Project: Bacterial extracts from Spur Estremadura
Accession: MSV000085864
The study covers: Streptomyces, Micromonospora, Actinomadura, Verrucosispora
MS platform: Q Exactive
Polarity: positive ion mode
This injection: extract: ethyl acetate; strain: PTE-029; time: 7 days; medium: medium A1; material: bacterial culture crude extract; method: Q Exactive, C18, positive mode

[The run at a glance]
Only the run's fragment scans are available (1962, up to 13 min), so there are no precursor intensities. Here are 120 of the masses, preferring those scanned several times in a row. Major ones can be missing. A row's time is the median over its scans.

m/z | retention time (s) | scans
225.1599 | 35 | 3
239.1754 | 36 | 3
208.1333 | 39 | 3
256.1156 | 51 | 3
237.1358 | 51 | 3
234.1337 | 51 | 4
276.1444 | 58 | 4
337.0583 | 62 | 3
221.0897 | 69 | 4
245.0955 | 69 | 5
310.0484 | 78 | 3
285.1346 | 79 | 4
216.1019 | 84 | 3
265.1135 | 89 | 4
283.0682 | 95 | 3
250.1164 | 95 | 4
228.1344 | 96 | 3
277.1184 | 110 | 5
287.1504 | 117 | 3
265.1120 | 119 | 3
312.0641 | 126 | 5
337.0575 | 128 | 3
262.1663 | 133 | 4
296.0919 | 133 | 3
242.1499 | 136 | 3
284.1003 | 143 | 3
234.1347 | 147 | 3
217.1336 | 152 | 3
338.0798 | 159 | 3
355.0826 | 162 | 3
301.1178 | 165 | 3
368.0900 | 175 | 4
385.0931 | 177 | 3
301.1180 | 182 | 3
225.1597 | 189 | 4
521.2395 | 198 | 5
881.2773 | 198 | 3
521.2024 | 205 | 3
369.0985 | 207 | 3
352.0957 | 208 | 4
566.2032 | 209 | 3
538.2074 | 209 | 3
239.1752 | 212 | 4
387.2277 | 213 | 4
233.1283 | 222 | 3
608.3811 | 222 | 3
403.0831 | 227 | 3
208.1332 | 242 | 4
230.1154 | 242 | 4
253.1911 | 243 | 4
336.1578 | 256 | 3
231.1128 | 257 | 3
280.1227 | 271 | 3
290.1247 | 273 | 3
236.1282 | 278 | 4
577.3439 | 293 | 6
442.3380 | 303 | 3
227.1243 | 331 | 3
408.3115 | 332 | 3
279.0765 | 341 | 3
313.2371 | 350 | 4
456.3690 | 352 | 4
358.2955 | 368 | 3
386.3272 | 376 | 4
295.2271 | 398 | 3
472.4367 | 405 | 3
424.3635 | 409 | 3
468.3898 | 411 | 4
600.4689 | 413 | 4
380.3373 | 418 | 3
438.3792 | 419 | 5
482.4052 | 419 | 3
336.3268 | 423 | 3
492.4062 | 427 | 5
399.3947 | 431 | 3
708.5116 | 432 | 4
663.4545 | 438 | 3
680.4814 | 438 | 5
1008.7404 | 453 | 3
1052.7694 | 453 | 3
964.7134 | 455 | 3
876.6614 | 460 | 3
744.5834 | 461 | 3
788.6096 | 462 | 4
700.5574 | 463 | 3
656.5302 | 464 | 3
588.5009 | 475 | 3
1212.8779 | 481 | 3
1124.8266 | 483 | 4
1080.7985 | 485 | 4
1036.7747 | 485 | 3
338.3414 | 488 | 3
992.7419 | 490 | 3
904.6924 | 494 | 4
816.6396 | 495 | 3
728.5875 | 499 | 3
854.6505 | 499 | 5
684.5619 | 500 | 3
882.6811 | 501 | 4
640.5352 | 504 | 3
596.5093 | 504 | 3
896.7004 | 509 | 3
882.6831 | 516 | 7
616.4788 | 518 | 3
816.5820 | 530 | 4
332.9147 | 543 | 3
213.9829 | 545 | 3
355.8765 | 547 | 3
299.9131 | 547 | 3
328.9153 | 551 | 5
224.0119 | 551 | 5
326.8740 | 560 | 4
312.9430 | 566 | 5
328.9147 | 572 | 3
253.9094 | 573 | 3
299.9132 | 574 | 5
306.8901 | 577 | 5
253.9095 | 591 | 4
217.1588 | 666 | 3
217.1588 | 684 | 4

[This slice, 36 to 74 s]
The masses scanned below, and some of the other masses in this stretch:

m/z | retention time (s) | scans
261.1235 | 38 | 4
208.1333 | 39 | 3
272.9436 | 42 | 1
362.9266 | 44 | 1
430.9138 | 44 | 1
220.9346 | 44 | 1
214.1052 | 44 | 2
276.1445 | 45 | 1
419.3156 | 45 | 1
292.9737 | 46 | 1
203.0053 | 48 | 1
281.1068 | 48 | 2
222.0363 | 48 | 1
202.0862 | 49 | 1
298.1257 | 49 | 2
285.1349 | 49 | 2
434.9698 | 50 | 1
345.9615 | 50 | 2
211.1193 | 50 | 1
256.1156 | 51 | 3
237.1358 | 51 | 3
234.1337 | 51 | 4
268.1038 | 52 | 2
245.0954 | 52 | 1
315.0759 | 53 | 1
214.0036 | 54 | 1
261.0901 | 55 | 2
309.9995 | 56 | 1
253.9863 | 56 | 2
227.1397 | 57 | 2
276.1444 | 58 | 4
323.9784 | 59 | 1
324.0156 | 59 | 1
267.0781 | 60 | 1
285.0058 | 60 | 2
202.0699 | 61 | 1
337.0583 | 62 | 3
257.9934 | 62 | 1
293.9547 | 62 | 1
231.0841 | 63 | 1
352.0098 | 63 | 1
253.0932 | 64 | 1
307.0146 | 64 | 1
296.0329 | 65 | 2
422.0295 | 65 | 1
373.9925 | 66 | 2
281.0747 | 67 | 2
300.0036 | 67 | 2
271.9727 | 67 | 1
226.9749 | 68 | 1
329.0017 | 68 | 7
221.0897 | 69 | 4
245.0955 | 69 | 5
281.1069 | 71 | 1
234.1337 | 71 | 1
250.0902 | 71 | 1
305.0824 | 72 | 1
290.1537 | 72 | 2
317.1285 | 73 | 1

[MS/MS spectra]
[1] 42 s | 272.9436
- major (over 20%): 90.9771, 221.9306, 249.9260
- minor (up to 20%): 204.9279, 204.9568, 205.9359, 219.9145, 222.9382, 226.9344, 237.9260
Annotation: Likely inorganic or metal-containing ion. Estimated probability 0.80.

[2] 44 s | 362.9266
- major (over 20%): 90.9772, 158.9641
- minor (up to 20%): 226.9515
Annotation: Likely salt cluster ion. Estimated probability 0.80.

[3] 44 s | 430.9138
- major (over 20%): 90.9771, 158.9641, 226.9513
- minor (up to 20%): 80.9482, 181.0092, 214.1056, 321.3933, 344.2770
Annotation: Likely salt cluster ion. Estimated probability 0.84.

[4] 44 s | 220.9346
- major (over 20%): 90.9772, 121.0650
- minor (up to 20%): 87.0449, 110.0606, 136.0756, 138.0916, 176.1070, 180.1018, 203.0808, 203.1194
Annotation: No confident match or formula.

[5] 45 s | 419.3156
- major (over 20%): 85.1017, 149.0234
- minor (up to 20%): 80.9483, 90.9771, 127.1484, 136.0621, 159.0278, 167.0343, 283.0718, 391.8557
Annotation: Likely Diisononyl phthalate, CC(C)CCCCCCOC(=O)c1ccccc1C(=O)OCCCCCCC(C)C or a close isomer (C26H42O4, [M+H]+). Estimated probability 0.85. Likely class: Benzene and substituted derivatives.
Peaks: 85.1017: C6H13+; 149.0234: C8H5O3+; 167.0343: C8H7O4+
Structure candidates for C26H42O4 [M+H]+, most likely first: Diisononyl phthalate, CC(C)CCCCCCOC(=O)c1ccccc1C(=O)OCCCCCCC(C)C 0.32; Bis(3,5,5-trimethylhexyl) phthalate, CC(CCOC(=O)c1ccccc1C(=O)OCCC(C)CC(C)(C)C)CC(C)(C)C 0.04; not listed 0.64

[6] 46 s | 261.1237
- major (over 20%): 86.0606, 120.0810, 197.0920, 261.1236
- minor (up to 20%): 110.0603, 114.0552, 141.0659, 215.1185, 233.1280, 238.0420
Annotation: [M+H]+ of C14H16N2O3; a weak lead is cyclo(Phe-4-Hyp), O=C1C(Cc2ccccc2)N=C(O)C2CC(O)CN12 or something close to it. Estimated probability 0.57.
Peaks: 86.0606: C4H8NO+; 110.0603: C6H8NO+; 114.0552: C5H8NO2+; 120.0810: C8H10N+; 141.0659: C6H9N2O2+; 197.0920: C9H13N2O3+; 215.1185: C13H15N2O+; 233.1280: C13H17N2O2+; 261.1236: C14H17N2O3+ (precursor)
Structure candidates for C14H16N2O3 [M+H]+, most likely first: cyclo(Phe-4-Hyp), O=C1C(Cc2ccccc2)N=C(O)C2CC(O)CN12 0.35; cyclo(-L-Phe-D-6-Hyp), O=C1C(Cc2ccccc2)N=C(O)C2(O)CCCN12 0.21; not listed 0.44

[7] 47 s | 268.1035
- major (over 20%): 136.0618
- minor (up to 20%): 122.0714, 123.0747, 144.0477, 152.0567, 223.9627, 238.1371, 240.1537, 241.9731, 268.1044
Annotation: Tentatively Adenosine, Nc1ncnc2c1ncn2C1OC(CO)C(O)C1O (C10H13N5O4, [M+H]+). Estimated probability 0.64.
Peaks: 136.0618: C5H6N5+; 152.0567: C5H6N5O+; 268.1044: C10H14N5O4+ (precursor)
Structure candidates for C10H13N5O4 [M+H]+, most likely first: Adenosine, Nc1ncnc2c1ncn2C1OC(CO)C(O)C1O 0.64; not listed 0.36

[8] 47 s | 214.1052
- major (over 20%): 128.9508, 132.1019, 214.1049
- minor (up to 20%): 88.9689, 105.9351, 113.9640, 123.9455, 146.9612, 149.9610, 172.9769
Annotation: Best ion formula, uncertain: C8H17NNaO4+. Estimated probability 0.68.
Peaks: 132.1019: C6H14NO2+; 214.1049: C8H17NNaO4+ (precursor)
Structure candidates for C8H17NO4 [M+Na]+, most likely first: 2-[bis(2-hydroxyethyl)amino]ethyl acetate, CC(=O)OCCN(CCO)CCO 0.49; not listed 0.51

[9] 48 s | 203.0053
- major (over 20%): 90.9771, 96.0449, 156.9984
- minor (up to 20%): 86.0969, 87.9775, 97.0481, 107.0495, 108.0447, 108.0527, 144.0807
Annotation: Unassigned.

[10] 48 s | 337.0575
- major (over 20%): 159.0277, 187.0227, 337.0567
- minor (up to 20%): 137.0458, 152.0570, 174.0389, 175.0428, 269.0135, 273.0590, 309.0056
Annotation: Ion C11H14N4NaO5S+, likely [M+Na]+ of C11H14N4O5S; structure open. This ion alone may not settle the call. Estimated probability 0.88.
Peaks: 137.0458: C5H5N4O+; 159.0277: C5H4N4NaO+; 174.0389: C6H8NO5+; 175.0428: C7H11O3S+; 187.0227: C6H4N4NaO2+; 273.0590: C10H10N4NaO4+; 337.0567: C11H14N4NaO5S+ (precursor)

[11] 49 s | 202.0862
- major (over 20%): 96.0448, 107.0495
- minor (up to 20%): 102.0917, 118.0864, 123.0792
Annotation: Best ion formula, uncertain: C12H12NO2+. Estimated probability 0.62.
Peaks: 96.0448: C5H6NO+; 107.0495: C7H7O+
Structure candidates for C12H11NO2 [M+H]+, most likely first: 2-(pyridin-2-yloxymethyl)phenol, Oc1ccccc1COc1ccccn1 (in silico) 0.12; not listed 0.88

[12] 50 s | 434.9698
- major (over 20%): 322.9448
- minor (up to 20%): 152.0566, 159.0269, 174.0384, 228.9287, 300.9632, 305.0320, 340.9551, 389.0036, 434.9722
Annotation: Likely inorganic or metal-containing ion. Estimated probability 0.80.

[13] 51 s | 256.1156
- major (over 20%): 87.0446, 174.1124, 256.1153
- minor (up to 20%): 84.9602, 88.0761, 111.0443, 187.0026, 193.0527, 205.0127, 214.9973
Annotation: Tentatively 2-[2-acetyloxyethyl(2-hydroxyethyl)amino]ethyl acetate, CC(=O)OCCN(CCO)CCOC(C)=O (C10H19NO5, [M+Na]+). This ion alone may not settle the call. Estimated probability 0.59.
Peaks: 87.0446: C4H7O2+; 88.0761: C4H10NO+; 111.0443: C6H7O2+; 174.1124: C8H16NO3+; 256.1153: C10H19NNaO5+ (precursor)

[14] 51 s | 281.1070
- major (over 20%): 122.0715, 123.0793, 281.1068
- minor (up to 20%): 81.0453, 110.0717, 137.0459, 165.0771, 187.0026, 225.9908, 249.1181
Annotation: Tentatively Cc1ncc(Cn2c(C)c(CCO)sc2=O)c(N)n1 (C12H16N4O2S, [M+H]+). Estimated probability 0.64.
Peaks: 81.0453: C4H5N2+; 122.0715: C6H8N3+; 123.0793: C6H9N3+•; 137.0459: C5H5N4O+; 165.0771: C7H9N4O+; 281.1068: C12H17N4O2S+ (precursor)
Structure candidates for C12H16N4O2S [M+H]+, most likely first: Cc1ncc(Cn2c(C)c(CCO)sc2=O)c(N)n1 0.64; not listed 0.36

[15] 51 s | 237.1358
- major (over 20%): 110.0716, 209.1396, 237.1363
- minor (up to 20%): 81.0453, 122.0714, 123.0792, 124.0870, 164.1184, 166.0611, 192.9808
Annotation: Ranked ion formulas (unconfirmed): C11H17N4O2+, score 0.71. Assuming C11H17N4O2+: fragments: 209.1396 C10H17N4O+, 166.0611 C7H8N3O2+, 164.1184 C9H14N3+, 124.0870 C6H10N3+, 122.0714 C6H8N3+, 110.0716 C5H8N3+, 81.0453 C4H5N2+.

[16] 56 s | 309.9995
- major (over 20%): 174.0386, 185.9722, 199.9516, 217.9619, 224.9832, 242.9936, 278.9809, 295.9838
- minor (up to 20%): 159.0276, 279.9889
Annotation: Likely inorganic or metal-containing ion. Estimated probability 0.80.

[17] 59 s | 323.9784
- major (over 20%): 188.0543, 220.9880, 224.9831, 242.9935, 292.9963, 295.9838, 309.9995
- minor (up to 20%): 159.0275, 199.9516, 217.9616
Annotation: Likely inorganic or metal-containing ion. Estimated probability 0.80.

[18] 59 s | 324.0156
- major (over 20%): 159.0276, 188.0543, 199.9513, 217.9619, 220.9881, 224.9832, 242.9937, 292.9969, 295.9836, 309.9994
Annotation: Mass differences fit C2H4 to 295.9836.

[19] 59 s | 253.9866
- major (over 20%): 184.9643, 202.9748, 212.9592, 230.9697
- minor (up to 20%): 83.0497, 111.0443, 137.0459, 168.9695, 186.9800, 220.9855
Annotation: Likely inorganic or metal-containing ion. Estimated probability 0.80.

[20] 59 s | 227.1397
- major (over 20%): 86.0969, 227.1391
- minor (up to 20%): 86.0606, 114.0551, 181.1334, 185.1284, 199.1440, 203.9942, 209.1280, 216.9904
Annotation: Ion C11H19N2O3+, likely [M+H]+ of C11H18N2O3; structure open. Estimated probability 0.97.
Peaks: 86.0606: C4H8NO+; 86.0969: C5H12N+; 114.0551: C5H8NO2+; 181.1334: C10H17N2O+; 185.1284: C9H17N2O2+; 199.1440: C10H19N2O2+; 209.1280: C11H17N2O2+; 227.1391: C11H19N2O3+ (precursor)

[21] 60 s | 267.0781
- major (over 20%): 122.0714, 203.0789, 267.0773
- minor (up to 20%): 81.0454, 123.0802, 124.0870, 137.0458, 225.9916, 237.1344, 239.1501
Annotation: Best ion formula, uncertain: C10H16N2NaO3S+. This ion alone may not settle the call.

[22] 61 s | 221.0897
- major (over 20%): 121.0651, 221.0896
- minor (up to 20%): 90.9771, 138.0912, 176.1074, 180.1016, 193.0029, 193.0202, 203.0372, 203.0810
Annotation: Low-mass fragments fit 121.0651 C8H9O+.

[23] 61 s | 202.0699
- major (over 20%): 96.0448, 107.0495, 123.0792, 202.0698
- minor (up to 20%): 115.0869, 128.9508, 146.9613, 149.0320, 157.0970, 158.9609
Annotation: Low-mass fragments fit 96.0448 C5H6NO+.

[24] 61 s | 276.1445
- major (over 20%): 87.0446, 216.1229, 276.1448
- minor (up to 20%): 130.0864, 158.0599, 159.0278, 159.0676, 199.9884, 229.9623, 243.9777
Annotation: [M+H]+ of C12H21NO6, probably 2-[bis(2-acetyloxyethyl)amino]ethyl acetate, CC(=O)OCCN(CCOC(C)=O)CCOC(C)=O. Estimated probability 0.76. Likely class: Carboxylic acids and derivatives.
Peaks: 87.0446: C4H7O2+; 216.1229: C10H18NO4+; 276.1448: C12H22NO6+ (precursor)
Structure candidates for C12H21NO6 [M+H]+, most likely first: 2-[bis(2-acetyloxyethyl)amino]ethyl acetate, CC(=O)OCCN(CCOC(C)=O)CCOC(C)=O 0.76; not listed 0.24

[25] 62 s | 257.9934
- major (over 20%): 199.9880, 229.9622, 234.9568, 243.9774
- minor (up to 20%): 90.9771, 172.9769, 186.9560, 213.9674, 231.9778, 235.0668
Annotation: Reads as iron adduct ion (FeC8H9N3O2Na+). Estimated probability 0.89.

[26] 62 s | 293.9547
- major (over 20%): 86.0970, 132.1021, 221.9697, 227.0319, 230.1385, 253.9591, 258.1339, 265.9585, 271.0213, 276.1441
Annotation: Low-mass fragments fit 86.0970 C5H12N+. Commonly read as 86.0970 (leucine or isoleucine immonium), though other structures fit.

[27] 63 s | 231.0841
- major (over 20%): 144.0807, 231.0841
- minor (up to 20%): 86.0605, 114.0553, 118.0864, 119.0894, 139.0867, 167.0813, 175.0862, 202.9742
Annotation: Low-mass fragments fit 139.0867 C7H11N2O+, 114.0553 C5H8NO2+, 86.0605 C4H8NO+.

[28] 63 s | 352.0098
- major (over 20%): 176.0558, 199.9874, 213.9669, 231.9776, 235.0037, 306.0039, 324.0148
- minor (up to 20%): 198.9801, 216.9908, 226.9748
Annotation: Mass differences fit CO to 324.0148, CH2O2 to 306.0039. Ranked ion formulas (unconfirmed): C9H12N3O8P2+, score 0.77; C11H12Cl2N3O6+, score 0.19. The first would be C9H11N3O8P2 as [M+H]+. Assuming C9H12N3O8P2+: fragments: 324.0148 C8H12N3O7P2+, 306.0039 C8H10N3O6P2+, 235.0037 C6H9N2O4P2+, 231.9776 C3H8NO7P2+, 213.9669 C3H6NO6P2+, 199.9874 C3H8NO5P2+, 198.9801 C7H4O5P+, 176.0558 C6H10NO5+.

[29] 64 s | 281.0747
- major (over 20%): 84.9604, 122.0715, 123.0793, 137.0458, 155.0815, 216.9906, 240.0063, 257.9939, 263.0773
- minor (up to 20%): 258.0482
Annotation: Not annotated.

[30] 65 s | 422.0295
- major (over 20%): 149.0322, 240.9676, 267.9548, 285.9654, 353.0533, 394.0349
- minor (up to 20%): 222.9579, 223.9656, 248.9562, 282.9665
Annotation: Likely inorganic or metal-containing ion. Estimated probability 0.80.

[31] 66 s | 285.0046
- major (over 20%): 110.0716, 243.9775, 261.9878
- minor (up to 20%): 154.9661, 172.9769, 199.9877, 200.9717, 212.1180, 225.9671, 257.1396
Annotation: Likely inorganic or metal-containing ion. Estimated probability 0.80.

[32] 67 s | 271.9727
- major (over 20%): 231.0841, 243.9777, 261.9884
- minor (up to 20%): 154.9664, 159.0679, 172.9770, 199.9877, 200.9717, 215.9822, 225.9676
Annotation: Likely inorganic or metal-containing ion. Estimated probability 0.80.

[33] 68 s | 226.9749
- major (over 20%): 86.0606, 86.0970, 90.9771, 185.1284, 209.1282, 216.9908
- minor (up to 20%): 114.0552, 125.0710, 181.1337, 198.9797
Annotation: Likely metal adduct ion. Estimated probability 0.68.

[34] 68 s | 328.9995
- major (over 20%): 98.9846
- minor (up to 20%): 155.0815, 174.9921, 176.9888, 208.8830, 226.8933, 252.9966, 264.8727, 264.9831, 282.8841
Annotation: Likely inorganic or metal-containing ion. A better scan would help confirm this. Estimated probability 0.78.

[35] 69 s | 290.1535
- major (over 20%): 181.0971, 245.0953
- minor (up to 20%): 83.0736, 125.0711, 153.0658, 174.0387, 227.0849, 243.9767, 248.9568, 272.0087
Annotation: Best ion formula, uncertain: C12H24N3O3S+. Estimated probability 0.62.
Peaks: 125.0711: C6H9N2O+; 153.0658: C7H9N2O2+; 181.0971: C9H13N2O2+; 227.0849: C10H15N2O2S+; 245.0953: C10H17N2O3S+

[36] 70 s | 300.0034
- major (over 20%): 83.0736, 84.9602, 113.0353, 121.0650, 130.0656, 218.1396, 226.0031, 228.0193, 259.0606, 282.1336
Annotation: Reads as iron adduct ion (FeC9H12N2O6+). A better scan would help confirm this. Estimated probability 0.78.

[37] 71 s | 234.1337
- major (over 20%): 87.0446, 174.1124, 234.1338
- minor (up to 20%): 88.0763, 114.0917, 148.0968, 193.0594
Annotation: Tentatively 2-[2-acetyloxyethyl(2-hydroxyethyl)amino]ethyl acetate, CC(=O)OCCN(CCO)CCOC(C)=O (C10H19NO5, [M+H]+). Estimated probability 0.64. Likely class: Carboxylic acids and derivatives.
Peaks: 87.0446: C4H7O2+; 174.1124: C8H16NO3+; 234.1338: C10H20NO5+ (precursor)
Structure candidates for C10H19NO5 [M+H]+, most likely first: 2-[2-acetyloxyethyl(2-hydroxyethyl)amino]ethyl acetate, CC(=O)OCCN(CCO)CCOC(C)=O 0.64; not listed 0.36

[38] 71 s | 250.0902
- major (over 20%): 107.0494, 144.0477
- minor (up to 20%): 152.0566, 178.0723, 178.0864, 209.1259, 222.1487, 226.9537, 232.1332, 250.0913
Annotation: Ranked ion formulas (unconfirmed): C13H16NO2S+, score 0.72. The first would be C13H15NO2S as [M+H]+. Assuming C13H16NO2S+: assigned product ions: 144.0477 C6H10NOS+, 107.0494 C7H7O+.

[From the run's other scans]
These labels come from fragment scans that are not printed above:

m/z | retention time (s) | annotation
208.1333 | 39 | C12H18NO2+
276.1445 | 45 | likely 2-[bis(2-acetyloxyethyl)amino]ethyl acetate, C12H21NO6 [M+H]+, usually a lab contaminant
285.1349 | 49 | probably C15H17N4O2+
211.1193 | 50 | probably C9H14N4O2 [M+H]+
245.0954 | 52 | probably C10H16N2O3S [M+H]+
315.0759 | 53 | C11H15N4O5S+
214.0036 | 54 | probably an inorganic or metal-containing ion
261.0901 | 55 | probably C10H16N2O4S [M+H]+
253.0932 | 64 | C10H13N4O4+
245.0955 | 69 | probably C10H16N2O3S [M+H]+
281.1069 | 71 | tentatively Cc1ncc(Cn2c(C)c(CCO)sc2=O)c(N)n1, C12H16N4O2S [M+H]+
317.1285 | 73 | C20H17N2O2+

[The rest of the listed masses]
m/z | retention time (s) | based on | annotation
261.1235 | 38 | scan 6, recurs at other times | tentatively cyclo(Phe-4-Hyp) or an isomer, C14H16N2O3 [M+H]+ (perhaps background, or a peak's tail)
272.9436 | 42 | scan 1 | probably an inorganic or metal-containing ion
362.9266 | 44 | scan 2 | probably a salt cluster ion
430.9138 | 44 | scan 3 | probably a salt cluster ion
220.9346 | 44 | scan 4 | not assigned
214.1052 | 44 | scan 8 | tentatively C8H17NNaO4+
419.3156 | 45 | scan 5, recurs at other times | likely Diisononyl phthalate or an isomer, C26H42O4 [M+H]+, usually a lab contaminant (perhaps background, or a peak's tail)
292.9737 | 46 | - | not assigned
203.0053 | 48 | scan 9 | not assigned
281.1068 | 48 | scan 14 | tentatively Cc1ncc(Cn2c(C)c(CCO)sc2=O)c(N)n1, C12H16N4O2S [M+H]+
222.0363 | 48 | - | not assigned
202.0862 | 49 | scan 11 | tentatively C12H12NO2+
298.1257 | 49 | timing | probably [M+Na]+ of the molecule that gives 276.1445 (likely 2-[bis(2-acetyloxyethyl)amino]ethyl acetate), usually a lab contaminant
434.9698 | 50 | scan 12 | probably an inorganic or metal-containing ion
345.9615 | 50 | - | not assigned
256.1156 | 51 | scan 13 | tentatively 2-[2-acetyloxyethyl(2-hydroxyethyl)amino]ethyl acetate, C10H19NO5 [M+Na]+
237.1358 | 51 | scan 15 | not assigned
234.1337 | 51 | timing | probably [M+H]+ of the molecule that gives 256.1156 (C10H19NO5)
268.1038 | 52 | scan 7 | tentatively Adenosine, C10H13N5O4 [M+H]+
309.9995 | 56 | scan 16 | probably an inorganic or metal-containing ion
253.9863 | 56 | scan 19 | probably an inorganic or metal-containing ion
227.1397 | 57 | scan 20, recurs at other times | probably C11H18N2O3 [M+H]+ (perhaps background, or a peak's tail)
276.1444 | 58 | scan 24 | likely 2-[bis(2-acetyloxyethyl)amino]ethyl acetate, C12H21NO6 [M+H]+, usually a lab contaminant
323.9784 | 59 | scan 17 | probably an inorganic or metal-containing ion
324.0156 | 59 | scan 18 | not assigned
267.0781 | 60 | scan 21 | tentatively C10H16N2NaO3S+
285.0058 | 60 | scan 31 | probably an inorganic or metal-containing ion
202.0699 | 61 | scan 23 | not assigned
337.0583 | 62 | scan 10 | probably C11H14N4O5S [M+Na]+
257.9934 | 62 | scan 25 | probably an iron adduct ion
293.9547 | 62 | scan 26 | not assigned
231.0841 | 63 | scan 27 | not assigned
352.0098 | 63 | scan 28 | not assigned
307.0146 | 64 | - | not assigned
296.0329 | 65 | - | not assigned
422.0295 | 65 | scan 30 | probably an inorganic or metal-containing ion
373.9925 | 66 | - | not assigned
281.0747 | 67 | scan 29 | not assigned
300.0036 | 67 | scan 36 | probably an iron adduct ion
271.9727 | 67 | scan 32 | probably an inorganic or metal-containing ion
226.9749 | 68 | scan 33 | probably a metal adduct ion
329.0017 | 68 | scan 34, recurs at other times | probably an inorganic or metal-containing ion (perhaps background, or a peak's tail)
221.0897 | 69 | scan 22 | not assigned
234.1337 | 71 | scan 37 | tentatively 2-[2-acetyloxyethyl(2-hydroxyethyl)amino]ethyl acetate, C10H19NO5 [M+H]+
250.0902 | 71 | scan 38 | not assigned
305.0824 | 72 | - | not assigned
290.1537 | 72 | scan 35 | tentatively C12H24N3O3S+

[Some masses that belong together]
- At 45 s, 2 masses probably come from one molecule, likely 2-[bis(2-acetyloxyethyl)amino]ethyl acetate (C12H21NO6), usually a lab contaminant: 276.1445 [M+H]+ and 298.1257 [M+Na]+.
- At 51 s, 2 masses probably come from one molecule, tentatively 2-[2-acetyloxyethyl(2-hydroxyethyl)amino]ethyl acetate (C10H19NO5): 256.1156 [M+Na]+ and 234.1337 [M+H]+.